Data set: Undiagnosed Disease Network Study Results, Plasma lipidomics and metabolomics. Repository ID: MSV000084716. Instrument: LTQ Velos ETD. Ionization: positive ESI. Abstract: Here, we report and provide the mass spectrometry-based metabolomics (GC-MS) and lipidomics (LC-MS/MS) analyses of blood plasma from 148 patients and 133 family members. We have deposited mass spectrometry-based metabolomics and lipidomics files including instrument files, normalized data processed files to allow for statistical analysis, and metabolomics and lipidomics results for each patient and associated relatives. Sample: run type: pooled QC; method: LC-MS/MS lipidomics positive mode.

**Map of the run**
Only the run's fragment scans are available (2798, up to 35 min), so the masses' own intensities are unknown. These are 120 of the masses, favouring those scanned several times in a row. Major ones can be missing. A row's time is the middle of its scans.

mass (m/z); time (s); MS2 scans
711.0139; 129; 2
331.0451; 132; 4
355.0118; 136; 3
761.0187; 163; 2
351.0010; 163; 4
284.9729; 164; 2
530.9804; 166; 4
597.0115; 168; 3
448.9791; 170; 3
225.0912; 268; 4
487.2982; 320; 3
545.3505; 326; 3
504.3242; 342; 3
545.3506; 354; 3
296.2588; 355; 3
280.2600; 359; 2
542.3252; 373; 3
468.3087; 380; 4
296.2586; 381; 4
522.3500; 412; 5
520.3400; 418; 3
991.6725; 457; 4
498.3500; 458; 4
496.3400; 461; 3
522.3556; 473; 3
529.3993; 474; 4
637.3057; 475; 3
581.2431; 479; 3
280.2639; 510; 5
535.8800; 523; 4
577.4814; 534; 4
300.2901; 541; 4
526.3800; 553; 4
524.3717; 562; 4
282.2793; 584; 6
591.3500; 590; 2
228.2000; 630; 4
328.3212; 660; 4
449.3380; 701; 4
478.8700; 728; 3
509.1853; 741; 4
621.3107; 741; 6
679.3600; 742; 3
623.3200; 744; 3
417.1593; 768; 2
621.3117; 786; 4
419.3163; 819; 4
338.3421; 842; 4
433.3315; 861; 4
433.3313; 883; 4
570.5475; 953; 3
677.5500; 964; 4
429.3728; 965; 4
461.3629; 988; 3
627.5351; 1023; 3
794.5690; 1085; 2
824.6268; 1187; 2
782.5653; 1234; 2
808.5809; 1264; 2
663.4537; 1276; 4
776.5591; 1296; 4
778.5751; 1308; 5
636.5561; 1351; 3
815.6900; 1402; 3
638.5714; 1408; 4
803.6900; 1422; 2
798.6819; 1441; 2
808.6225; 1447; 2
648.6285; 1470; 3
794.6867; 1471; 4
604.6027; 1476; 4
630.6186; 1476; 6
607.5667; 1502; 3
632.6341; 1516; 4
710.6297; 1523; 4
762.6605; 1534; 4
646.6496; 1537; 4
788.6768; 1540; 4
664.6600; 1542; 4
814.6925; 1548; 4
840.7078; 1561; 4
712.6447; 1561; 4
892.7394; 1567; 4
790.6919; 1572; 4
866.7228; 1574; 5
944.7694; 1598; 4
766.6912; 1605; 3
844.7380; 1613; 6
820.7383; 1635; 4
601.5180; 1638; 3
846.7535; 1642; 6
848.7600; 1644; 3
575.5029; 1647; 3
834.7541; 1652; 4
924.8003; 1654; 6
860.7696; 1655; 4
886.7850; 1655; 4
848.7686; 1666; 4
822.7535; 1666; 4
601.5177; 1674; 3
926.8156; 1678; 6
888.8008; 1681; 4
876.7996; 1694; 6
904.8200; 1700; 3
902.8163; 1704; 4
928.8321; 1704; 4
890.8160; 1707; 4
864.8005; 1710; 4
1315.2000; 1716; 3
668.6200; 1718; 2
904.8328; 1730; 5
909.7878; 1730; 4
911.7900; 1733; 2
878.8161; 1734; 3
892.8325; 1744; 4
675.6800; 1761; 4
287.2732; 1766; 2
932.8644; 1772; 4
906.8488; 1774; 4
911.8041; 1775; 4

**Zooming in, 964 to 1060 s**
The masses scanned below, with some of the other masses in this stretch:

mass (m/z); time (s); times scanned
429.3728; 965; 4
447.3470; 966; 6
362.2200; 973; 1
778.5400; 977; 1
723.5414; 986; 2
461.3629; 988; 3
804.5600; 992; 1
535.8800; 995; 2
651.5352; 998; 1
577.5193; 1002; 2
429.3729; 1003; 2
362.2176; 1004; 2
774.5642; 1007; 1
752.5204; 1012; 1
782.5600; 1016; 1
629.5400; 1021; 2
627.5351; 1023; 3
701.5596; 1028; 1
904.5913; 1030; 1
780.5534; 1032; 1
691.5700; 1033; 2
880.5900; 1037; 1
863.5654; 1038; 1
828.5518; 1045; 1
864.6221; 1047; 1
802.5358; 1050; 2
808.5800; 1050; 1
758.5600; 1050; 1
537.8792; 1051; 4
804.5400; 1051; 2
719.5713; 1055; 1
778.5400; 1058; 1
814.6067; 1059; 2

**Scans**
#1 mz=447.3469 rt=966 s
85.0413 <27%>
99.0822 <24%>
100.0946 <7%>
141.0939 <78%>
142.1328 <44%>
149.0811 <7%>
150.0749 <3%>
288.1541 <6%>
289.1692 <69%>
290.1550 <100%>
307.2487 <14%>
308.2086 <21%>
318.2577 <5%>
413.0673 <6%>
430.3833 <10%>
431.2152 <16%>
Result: Ion formula probably C28H47O4+. This scan alone may not settle the call. Some main peaks are unassigned, so the spectrum may be mixed.

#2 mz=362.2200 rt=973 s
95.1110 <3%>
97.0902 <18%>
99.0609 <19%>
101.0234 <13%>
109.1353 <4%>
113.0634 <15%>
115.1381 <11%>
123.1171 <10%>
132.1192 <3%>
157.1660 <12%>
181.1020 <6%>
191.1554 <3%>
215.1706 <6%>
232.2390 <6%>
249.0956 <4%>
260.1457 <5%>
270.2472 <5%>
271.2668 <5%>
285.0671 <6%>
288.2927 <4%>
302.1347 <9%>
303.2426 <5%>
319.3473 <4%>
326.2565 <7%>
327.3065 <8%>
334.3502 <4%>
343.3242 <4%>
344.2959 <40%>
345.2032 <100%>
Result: Small ions: 123.1171 C9H15+, 101.0234 C4H5O3+.

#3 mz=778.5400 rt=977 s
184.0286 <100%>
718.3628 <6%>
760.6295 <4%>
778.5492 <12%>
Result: Ion formula C44H77NO8P+; adduct and structure open. This scan alone may not settle the call.
Peaks: m/z 184.0286 C8H9O3P+•

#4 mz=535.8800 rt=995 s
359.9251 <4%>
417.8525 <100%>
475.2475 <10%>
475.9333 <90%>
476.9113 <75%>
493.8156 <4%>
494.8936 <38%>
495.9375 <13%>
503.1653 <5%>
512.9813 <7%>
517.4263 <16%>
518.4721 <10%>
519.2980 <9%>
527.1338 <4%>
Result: Likely inorganic or metal-containing ion.

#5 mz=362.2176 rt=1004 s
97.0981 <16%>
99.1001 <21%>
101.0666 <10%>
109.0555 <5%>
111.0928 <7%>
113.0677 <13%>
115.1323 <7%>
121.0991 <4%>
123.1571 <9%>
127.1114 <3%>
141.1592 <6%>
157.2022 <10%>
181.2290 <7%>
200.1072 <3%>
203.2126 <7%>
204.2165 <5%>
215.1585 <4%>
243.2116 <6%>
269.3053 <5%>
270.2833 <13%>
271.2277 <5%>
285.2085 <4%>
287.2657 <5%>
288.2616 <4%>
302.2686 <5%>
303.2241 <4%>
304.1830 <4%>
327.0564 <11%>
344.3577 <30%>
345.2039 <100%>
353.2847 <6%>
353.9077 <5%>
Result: Ion formula C17H32NO7+; adduct and structure open. This scan alone may not settle the call.

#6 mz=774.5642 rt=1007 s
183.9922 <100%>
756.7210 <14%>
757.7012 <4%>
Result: Probably PS 36:0, C42H82NO10P, as [M+H-H2O]+.
Peaks: m/z 183.9922 C7H5O4P+•

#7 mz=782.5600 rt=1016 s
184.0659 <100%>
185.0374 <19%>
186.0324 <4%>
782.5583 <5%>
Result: Ion formula probably C44H79NO8P+. The selected precursor is its M+2 isotope peak.

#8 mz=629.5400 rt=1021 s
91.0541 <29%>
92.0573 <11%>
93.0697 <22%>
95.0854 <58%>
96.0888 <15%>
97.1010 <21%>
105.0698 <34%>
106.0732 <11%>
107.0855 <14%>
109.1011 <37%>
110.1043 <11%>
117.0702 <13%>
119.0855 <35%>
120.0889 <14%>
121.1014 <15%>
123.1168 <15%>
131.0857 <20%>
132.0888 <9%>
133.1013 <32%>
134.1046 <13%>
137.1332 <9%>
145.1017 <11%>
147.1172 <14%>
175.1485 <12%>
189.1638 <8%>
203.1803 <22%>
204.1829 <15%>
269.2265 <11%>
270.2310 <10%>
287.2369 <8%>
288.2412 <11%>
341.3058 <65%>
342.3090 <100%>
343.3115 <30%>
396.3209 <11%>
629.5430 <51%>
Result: Ion formula probably C41H71O4+. The selected precursor is its M+2 isotope peak.

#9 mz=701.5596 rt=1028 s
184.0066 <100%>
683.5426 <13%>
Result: Probably SM 34:2;O2, C39H77N2O6P, as [M+H]+. This scan alone may not settle the call.

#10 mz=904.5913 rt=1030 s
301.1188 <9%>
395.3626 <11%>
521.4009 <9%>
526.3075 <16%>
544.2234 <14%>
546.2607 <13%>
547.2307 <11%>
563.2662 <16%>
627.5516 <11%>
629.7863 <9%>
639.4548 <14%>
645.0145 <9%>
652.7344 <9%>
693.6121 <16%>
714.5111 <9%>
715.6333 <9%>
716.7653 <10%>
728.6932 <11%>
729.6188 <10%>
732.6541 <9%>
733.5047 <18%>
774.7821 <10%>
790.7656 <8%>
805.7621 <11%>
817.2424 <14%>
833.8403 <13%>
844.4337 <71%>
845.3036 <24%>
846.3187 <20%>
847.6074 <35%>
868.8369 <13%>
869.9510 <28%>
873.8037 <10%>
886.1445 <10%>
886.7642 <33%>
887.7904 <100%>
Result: Ion formula probably C47H87NO13P+. This scan alone may not settle the call.

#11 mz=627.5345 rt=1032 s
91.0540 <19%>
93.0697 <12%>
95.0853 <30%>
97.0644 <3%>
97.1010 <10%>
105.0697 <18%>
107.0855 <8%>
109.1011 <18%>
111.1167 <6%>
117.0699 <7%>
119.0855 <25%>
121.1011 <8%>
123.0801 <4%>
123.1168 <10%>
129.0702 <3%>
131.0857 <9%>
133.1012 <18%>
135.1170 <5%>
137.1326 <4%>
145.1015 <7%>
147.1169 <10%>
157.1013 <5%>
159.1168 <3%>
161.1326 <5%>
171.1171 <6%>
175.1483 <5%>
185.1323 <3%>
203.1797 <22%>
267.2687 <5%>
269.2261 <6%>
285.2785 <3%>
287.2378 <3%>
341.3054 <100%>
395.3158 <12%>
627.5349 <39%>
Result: Ion formula probably C41H71O4+.
Peaks: m/z 91.0540 C7H7+; m/z 93.0697 C7H9+; m/z 95.0853 C7H11+; m/z 97.1010 C7H13+; m/z 105.0697 C8H9+; m/z 107.0855 C8H11+; m/z 109.1011 C8H13+; m/z 111.1167 C8H15+; m/z 117.0699 C9H9+; m/z 119.0855 C9H11+; m/z 121.1011 C9H13+; m/z 123.1168 C9H15+; m/z 131.0857 C10H11+; m/z 133.1012 C10H13+; m/z 135.1170 C10H15+; m/z 137.1326 C10H17+; m/z 145.1015 C11H13+; m/z 147.1169 C11H15+; m/z 157.1013 C12H13+; m/z 161.1326 C12H17+; m/z 171.1171 C13H15+; m/z 175.1483 C13H19+; m/z 203.1797 C15H23+; m/z 267.2687 C18H35O+; m/z 269.2261 C20H29+; m/z 341.3054 C21H41O3+; m/z 395.3158 C24H43O4+; m/z 627.5349 precursor

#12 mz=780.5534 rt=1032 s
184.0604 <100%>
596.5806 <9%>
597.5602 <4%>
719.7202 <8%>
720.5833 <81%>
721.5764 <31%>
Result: Ion C44H79NO8P+, likely [M+H]+ of C44H78NO8P; structure open.

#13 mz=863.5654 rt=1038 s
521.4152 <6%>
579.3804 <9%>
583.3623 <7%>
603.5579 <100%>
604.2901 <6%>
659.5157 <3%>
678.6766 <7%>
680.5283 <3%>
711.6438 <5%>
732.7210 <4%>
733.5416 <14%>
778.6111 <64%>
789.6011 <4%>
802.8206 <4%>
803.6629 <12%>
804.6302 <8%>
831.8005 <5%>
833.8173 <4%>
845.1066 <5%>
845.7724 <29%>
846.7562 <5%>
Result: Ion formula probably C45H84O13P+. This scan alone may not settle the call.
Peaks: m/z 583.3623 C28H56O10P+; m/z 603.5579 C36H75O6+; m/z 733.5416 C40H78O9P+ (C5H6O4 lost)

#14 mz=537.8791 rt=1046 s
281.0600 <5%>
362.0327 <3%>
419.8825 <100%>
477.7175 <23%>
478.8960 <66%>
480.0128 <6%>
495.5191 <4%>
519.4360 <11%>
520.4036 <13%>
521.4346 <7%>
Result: Likely inorganic or metal-containing ion.

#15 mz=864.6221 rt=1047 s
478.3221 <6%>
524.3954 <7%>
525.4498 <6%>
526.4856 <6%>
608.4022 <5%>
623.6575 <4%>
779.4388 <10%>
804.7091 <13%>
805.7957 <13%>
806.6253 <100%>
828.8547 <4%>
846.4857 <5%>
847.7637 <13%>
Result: Ion formula probably C46H90NO11S+. This scan alone may not settle the call.

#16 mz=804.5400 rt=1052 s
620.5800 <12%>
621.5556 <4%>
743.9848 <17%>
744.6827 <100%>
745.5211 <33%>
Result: Ion formula probably C44H78NNaO8P+. The selected precursor is its M+2 isotope peak.

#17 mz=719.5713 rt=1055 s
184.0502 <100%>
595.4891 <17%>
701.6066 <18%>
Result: Ion C39H80N2O7P+, likely [M+H]+ of C39H79N2O7P; structure open. This scan alone may not settle the call.

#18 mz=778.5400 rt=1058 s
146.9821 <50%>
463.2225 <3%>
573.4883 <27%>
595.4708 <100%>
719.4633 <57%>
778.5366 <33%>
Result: Ion formula probably C42H78NNaO8P+.
Peaks: m/z 146.9821 C2H5NaO4P+; m/z 719.4633 C39H69NaO8P+ (C3H9N lost); m/z 778.5366 precursor

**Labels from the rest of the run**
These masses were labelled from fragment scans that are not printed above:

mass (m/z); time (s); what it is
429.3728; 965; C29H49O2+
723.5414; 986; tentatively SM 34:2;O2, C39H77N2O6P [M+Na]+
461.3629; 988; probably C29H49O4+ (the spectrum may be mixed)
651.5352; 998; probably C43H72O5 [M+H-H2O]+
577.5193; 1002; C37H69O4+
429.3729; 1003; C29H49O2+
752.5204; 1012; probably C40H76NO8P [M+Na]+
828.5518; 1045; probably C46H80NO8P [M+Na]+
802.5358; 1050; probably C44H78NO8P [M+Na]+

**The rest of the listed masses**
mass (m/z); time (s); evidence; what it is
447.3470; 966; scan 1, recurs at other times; tentatively C28H47O4+ (the spectrum may be mixed) (perhaps background, or a peak's tail)
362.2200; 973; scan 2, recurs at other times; no label (perhaps background, or a peak's tail)
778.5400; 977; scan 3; probably C44H77NO8P+
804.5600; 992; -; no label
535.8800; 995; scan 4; probably an inorganic or metal-containing ion
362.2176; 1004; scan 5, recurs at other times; probably C17H32NO7+ (perhaps background, or a peak's tail)
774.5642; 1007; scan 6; likely PS 36:0, C42H82NO10P [M+H-H2O]+
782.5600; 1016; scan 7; perhaps an isotope peak of C44H79NO8P+
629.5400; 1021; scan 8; perhaps an isotope peak of C41H71O4+
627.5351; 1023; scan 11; tentatively C41H71O4+
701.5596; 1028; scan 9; likely SM 34:2;O2, C39H77N2O6P [M+H]+
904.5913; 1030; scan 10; tentatively C47H87NO13P+
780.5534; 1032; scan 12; probably C44H78NO8P [M+H]+
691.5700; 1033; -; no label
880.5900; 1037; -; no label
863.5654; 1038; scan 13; tentatively C45H84O13P+
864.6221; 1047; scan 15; tentatively C46H90NO11S+
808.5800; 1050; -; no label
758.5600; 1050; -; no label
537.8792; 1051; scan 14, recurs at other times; probably an inorganic or metal-containing ion (perhaps background, or a peak's tail)
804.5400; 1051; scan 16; perhaps an isotope peak of C44H78NNaO8P+
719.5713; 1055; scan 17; probably C39H79N2O7P [M+H]+
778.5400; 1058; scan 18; tentatively C42H78NNaO8P+
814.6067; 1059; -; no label